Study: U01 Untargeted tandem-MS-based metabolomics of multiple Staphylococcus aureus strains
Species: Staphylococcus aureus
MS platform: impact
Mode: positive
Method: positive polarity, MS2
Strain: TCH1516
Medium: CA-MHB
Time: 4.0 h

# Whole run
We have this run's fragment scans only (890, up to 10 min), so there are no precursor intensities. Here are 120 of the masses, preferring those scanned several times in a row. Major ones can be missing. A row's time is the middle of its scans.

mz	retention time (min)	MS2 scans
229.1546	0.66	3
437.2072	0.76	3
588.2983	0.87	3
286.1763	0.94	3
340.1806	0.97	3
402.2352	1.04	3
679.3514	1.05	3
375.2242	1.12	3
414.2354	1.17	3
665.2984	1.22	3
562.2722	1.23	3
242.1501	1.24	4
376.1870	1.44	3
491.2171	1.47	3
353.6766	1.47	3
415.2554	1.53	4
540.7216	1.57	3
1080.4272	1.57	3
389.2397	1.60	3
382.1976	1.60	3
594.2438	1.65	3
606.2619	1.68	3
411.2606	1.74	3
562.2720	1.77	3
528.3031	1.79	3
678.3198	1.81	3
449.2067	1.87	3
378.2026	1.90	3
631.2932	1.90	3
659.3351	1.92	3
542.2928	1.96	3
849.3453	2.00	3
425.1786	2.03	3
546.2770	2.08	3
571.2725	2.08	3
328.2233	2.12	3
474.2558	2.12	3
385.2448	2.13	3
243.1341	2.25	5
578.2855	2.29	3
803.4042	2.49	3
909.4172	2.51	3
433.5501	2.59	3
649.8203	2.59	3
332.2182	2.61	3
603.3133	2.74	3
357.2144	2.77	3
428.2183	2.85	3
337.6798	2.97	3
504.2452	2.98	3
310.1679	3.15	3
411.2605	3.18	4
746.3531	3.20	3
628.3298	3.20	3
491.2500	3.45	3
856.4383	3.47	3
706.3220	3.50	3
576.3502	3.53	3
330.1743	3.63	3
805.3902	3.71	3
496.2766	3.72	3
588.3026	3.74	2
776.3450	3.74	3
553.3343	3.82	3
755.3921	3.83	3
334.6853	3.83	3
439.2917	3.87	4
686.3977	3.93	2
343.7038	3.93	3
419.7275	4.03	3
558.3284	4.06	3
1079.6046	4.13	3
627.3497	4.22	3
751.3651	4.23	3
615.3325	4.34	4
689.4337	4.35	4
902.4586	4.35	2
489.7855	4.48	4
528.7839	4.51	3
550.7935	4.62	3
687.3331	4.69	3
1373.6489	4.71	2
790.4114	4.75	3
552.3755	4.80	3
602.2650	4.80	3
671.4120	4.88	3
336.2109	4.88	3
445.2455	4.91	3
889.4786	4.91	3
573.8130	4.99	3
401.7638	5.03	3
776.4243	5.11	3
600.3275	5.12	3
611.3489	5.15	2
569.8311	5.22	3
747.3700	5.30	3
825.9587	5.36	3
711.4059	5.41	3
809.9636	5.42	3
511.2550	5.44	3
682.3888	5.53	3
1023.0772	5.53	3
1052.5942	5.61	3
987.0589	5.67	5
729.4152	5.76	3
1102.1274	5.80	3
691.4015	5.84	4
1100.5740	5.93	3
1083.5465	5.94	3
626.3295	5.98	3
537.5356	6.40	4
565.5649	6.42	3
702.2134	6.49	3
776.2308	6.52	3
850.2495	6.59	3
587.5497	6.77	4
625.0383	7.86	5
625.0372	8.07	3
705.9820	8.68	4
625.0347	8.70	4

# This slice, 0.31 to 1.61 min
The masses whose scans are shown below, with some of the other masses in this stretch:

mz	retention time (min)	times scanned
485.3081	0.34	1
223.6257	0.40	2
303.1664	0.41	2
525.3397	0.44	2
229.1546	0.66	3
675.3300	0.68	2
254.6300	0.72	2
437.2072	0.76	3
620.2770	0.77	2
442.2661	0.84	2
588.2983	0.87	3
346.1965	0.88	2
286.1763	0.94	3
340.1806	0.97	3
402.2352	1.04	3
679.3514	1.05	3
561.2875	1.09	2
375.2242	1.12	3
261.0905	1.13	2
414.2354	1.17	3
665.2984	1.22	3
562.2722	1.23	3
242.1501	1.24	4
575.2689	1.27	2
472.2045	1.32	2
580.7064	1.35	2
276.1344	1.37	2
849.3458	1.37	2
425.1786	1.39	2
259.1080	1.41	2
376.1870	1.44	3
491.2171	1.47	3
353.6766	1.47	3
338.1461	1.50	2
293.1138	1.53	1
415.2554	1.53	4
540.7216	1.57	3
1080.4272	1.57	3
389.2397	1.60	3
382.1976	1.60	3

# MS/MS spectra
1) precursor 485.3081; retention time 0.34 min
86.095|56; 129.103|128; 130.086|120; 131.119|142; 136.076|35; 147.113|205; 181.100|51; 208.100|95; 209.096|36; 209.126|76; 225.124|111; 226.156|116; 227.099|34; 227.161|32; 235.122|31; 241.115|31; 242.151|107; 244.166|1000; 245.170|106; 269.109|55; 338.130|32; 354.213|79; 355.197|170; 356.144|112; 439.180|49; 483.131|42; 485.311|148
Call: C22H41N6O6+; most likely C22H40N6O6 as [M+H]+. No structure assigned.
Fragment ions: 485.311 = C22H41N6O6+ precursor; 225.124 = C11H17N2O3+; 181.100 = C14H13+; 147.113 = C6H15N2O2+; 130.086 = C6H12NO2+; 129.103 = C6H13N2O+; 86.095 = C5H12N+

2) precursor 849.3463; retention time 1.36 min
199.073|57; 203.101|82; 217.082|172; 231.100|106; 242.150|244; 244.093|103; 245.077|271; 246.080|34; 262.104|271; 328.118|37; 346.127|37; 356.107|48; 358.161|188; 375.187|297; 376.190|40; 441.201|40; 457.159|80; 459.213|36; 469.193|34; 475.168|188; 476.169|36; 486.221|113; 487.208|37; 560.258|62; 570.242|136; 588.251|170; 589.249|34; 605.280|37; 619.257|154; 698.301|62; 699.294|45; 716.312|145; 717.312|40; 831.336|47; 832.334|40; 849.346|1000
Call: Best ion formula, uncertain: C33H53N8O18+.
Fragment ions: 849.346 = C33H53N8O18+ precursor; 831.336 = C33H51N8O17+ loss of H2O; 231.100 = C14H15O3+

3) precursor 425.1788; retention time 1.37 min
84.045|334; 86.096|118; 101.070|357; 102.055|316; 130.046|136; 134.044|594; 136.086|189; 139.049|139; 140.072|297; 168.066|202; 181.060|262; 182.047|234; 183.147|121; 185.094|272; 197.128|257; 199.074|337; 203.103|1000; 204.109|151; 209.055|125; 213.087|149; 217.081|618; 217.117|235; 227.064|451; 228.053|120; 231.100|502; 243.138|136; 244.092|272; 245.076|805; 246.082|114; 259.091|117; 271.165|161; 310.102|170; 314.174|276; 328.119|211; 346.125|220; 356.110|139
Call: Small ions: 102.055 C4H8NO2+, 101.070 C4H9N2O+, 86.096 C5H12N+, 84.045 C4H6NO+. Often a marker: 84.045 (glutamate or glutamine fragment); isomers are possible. No formula scored well. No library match.

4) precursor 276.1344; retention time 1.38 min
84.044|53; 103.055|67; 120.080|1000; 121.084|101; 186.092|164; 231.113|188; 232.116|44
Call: [M+H]+ of C14H17N3O3; a weak lead is Cyclo(S-Phe-S-Gln), NC(=O)CCC1NC(=O)C(Cc2ccccc2)NC1=O or something close to it. Likely class: Carboxylic acids and derivatives.
Fragment ions: 231.113 = C13H15N2O2+ loss of CH3NO; 186.092 = C12H12NO+ loss of C2H6N2O2; 120.080 = C8H10N+ loss of C6H8N2O3; 103.055 = C8H7+ loss of C6H11N3O3; 84.044 = C4H6NO+ loss of C10H12N2O2

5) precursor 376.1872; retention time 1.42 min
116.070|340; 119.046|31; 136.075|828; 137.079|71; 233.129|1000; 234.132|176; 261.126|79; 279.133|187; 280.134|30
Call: [M+H]+ of C19H25N3O5; a weak lead is Pro-Tyr-Pro, O=C(NC(Cc1ccc(O)cc1)C(=O)N1CCCC1C(=O)O)C1CCCN1 or something close to it. Likely class: Polypeptides.
Fragment ions: 279.133 = C14H19N2O4+ loss of C5H7NO; 233.129 = C13H17N2O2+ loss of C6H9NO3; 136.075 = C8H10NO+; 116.070 = C5H10NO2+

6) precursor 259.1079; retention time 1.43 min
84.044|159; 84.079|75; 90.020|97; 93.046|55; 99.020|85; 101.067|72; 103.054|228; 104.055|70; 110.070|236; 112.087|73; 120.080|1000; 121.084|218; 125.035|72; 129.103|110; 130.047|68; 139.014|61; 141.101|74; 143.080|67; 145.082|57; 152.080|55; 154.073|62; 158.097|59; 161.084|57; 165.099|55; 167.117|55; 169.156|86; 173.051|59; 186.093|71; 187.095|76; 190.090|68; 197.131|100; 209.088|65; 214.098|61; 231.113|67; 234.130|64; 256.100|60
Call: Comes out with scan 4, and together they fit one molecule, C14H17N3O3, as [M+H]+ there and [M+H-NH3]+ here. That would make the ion C14H15N2O3+.
Fragment ions: 231.113 = C13H15N2O2+ loss of CO; 158.097 = C11H12N+ loss of C3H3NO3; 143.080 = C6H11N2O2+ loss of C8H4O; 139.014 = C5H3N2O3+ loss of C9H12; 125.035 = C5H5N2O2+ loss of C9H10O; 120.080 = C8H10N+ loss of C6H5NO3; 103.054 = C8H7+ loss of C6H8N2O3; 84.079 = C5H10N+ loss of C9H5NO3; 84.044 = C4H6NO+ loss of C10H9NO2

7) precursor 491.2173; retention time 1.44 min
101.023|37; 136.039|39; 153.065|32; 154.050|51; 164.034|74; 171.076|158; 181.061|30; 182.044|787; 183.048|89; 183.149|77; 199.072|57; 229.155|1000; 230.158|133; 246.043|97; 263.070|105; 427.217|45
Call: C20H35N4O8S+; most likely C20H34N4O8S as [M+H]+. No structure assigned. This scan alone may not settle the call.
Fragment ions: 246.043 = C9H12NO5S+; 229.155 = C11H21N2O3+; 183.149 = C10H19N2O+; 182.044 = C8H8NO4+; 171.076 = C7H11N2O3+; 164.034 = C8H6NO3+; 154.050 = C7H8NO3+

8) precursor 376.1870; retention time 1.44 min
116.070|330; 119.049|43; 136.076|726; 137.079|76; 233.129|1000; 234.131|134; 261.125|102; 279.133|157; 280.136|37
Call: [M+H]+ of C19H25N3O5; a weak lead is Pro-Tyr-Pro, O=C(NC(Cc1ccc(O)cc1)C(=O)N1CCCC1C(=O)O)C1CCCN1 or something close to it. Likely class: Polypeptides.
Fragment ions: 279.133 = C14H19N2O4+ loss of C5H7NO; 233.129 = C13H17N2O2+ loss of C6H9NO3; 136.076 = C8H10NO+; 119.049 = C8H7O+; 116.070 = C5H10NO2+

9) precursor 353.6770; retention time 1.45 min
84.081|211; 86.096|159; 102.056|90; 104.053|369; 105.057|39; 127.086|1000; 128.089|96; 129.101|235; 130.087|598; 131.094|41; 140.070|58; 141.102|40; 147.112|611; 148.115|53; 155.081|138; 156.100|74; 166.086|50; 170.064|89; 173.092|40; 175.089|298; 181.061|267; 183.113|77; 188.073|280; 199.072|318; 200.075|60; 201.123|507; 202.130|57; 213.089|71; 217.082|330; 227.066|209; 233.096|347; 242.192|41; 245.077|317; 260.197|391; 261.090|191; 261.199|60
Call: Small ions: 130.087 C6H12NO2+, 102.056 C4H8NO2+, 86.096 C5H12N+, 84.081 C5H10N+. Often a marker: 86.096 (leucine or isoleucine immonium), 84.081 (lysine or pipecolate immonium); isomers are possible. No formula scored well. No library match.

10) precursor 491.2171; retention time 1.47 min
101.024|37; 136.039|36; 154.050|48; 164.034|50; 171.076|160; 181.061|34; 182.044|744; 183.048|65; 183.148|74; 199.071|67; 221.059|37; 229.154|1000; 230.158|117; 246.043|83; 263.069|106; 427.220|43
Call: C20H35N4O8S+; most likely C20H34N4O8S as [M+H]+. No structure assigned. This scan alone may not settle the call.
Fragment ions: 246.043 = C9H12NO5S+; 229.154 = C11H21N2O3+; 199.071 = C8H11N2O4+; 183.148 = C10H19N2O+; 182.044 = C8H8NO4+; 171.076 = C7H11N2O3+; 164.034 = C8H6NO3+; 154.050 = C7H8NO3+

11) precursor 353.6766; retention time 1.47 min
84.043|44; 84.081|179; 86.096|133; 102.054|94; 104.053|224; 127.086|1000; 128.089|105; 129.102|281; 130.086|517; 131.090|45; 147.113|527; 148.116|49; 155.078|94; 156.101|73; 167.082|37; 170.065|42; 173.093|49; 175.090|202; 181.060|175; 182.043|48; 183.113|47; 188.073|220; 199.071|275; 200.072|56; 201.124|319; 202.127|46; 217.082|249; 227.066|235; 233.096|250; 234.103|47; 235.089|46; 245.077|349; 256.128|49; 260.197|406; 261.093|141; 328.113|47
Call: Small ions: 102.054 C4H8NO2+, 86.096 C5H12N+, 84.081 C5H10N+. Often a marker: 84.081 (lysine or pipecolate immonium); isomers are possible. No formula scored well. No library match.

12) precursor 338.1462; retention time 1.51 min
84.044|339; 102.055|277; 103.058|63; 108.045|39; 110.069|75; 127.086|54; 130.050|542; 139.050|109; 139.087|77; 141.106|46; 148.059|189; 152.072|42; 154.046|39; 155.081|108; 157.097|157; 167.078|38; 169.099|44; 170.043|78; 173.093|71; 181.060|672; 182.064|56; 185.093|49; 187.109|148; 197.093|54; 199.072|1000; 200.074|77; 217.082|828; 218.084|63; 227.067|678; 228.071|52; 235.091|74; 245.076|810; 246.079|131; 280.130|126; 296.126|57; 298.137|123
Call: Small ions: 139.087 C7H11N2O+, 102.055 C4H8NO2+, 84.044 C4H6NO+. Often a marker: 84.044 (glutamate or glutamine fragment); isomers are possible. Tentative formulas, best first: C14H20N5O5+ 0.13. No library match.

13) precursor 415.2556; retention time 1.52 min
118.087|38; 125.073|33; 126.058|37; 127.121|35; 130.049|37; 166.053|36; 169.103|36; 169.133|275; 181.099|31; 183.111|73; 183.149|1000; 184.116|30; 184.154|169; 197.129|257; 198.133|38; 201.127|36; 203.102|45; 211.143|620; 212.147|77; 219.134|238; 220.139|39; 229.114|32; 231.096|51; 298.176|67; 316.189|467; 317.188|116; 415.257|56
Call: C19H35N4O6+; most likely C19H34N4O6 as [M+H]+. No structure assigned.
Fragment ions: 415.257 = C19H35N4O6+ precursor; 231.096 = C9H15N2O5+ loss of C10H20N2O; 219.134 = C9H19N2O4+ loss of C10H16N2O2; 211.143 = C11H19N2O2+; 203.102 = C8H15N2O4+; 183.149 = C10H19N2O+; 183.111 = C9H15N2O2+; 169.133 = C9H17N2O+

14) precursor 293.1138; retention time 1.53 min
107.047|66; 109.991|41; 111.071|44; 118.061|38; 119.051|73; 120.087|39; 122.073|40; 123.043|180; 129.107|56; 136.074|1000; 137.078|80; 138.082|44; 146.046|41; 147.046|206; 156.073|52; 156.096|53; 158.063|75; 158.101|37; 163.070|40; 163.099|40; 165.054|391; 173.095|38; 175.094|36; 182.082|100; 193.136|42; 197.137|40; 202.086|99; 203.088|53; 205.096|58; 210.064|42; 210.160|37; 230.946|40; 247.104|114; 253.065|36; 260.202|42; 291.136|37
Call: C14H17N2O5+; most likely C14H16N2O5 as [M+H]+. No structure assigned. Likely class: Carboxylic acids and derivatives.
Fragment ions: 205.096 = C11H13N2O2+ loss of C3H4O3; 202.086 = C12H12NO2+ loss of C2H5NO3; 165.054 = C9H9O3+ loss of C5H8N2O2; 163.070 = C5H11N2O4+ loss of C9H6O; 136.074 = C8H10NO+ loss of C6H7NO4; 123.043 = C7H7O2+ loss of C7H10N2O3

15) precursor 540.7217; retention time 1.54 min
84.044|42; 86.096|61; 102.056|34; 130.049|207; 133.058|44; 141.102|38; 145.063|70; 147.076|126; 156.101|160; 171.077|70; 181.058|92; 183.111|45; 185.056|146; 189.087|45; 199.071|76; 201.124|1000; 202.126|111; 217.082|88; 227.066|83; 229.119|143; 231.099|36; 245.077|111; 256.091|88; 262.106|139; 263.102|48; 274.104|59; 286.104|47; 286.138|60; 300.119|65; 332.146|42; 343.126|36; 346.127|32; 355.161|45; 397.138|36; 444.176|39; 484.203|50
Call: Small ions: 130.049 C5H8NO3+, 86.096 C5H12N+. No formula scored well. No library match.

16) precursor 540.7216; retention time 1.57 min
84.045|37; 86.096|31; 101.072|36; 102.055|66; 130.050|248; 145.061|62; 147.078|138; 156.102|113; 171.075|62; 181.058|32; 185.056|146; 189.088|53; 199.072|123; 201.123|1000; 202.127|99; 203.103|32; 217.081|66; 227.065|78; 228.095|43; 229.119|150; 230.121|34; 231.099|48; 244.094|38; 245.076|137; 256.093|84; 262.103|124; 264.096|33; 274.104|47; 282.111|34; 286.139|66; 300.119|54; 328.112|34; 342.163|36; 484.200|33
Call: Small ions: 156.102 C8H14NO2+, 102.055 C4H8NO2+. No formula scored well. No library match.

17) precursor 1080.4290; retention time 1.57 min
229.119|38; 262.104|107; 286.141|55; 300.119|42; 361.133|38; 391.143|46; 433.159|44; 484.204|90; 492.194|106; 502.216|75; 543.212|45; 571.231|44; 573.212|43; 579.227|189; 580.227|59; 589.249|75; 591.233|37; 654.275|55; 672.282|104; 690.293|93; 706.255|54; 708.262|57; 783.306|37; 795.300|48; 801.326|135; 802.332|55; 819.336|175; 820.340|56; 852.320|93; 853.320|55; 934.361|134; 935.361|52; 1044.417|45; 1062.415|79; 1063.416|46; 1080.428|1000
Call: Precursor loses H2O to 1062.415, C6H10O4 to 934.361. No formula scored well. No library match.

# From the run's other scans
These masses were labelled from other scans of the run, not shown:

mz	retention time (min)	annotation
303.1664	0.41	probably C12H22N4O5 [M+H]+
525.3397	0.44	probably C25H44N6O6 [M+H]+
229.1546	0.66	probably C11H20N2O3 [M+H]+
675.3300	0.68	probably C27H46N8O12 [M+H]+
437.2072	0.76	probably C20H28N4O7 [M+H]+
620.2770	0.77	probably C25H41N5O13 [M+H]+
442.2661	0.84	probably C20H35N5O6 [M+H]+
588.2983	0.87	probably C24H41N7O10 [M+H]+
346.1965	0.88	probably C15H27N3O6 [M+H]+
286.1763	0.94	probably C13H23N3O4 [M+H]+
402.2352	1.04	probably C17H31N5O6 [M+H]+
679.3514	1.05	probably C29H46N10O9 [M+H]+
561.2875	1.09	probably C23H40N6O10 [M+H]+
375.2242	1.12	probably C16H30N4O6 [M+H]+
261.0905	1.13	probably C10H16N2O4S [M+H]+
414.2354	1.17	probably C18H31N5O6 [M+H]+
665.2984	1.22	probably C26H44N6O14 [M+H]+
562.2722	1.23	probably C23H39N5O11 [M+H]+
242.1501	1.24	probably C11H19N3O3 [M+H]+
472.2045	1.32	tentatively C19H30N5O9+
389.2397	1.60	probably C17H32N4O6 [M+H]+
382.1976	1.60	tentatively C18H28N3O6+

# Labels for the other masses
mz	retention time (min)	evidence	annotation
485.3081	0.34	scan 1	probably C22H40N6O6 [M+H]+
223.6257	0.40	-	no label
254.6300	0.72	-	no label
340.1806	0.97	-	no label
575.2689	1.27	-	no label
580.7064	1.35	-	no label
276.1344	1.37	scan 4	tentatively Cyclo(S-Phe-S-Gln) or an isomer, C14H17N3O3 [M+H]+
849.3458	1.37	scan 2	tentatively C33H53N8O18+
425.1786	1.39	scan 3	no label
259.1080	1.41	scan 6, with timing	probably [M+H-NH3]+ of the molecule that gives 276.1344 (tentatively Cyclo(S-Phe-S-Gln) or an isomer)
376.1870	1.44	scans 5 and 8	tentatively Pro-Tyr-Pro or an isomer, C19H25N3O5 [M+H]+
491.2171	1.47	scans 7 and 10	probably C20H34N4O8S [M+H]+
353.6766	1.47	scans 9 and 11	no label
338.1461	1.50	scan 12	no label
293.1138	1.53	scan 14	probably C14H16N2O5 [M+H]+
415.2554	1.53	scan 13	probably C19H34N4O6 [M+H]+
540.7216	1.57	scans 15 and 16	no label
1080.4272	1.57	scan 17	no label

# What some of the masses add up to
- At 1.37 min, 2 masses probably come from one molecule, tentatively Cyclo(S-Phe-S-Gln) or an isomer (C14H17N3O3): 276.1344 [M+H]+ and 259.1080 [M+H-NH3]+.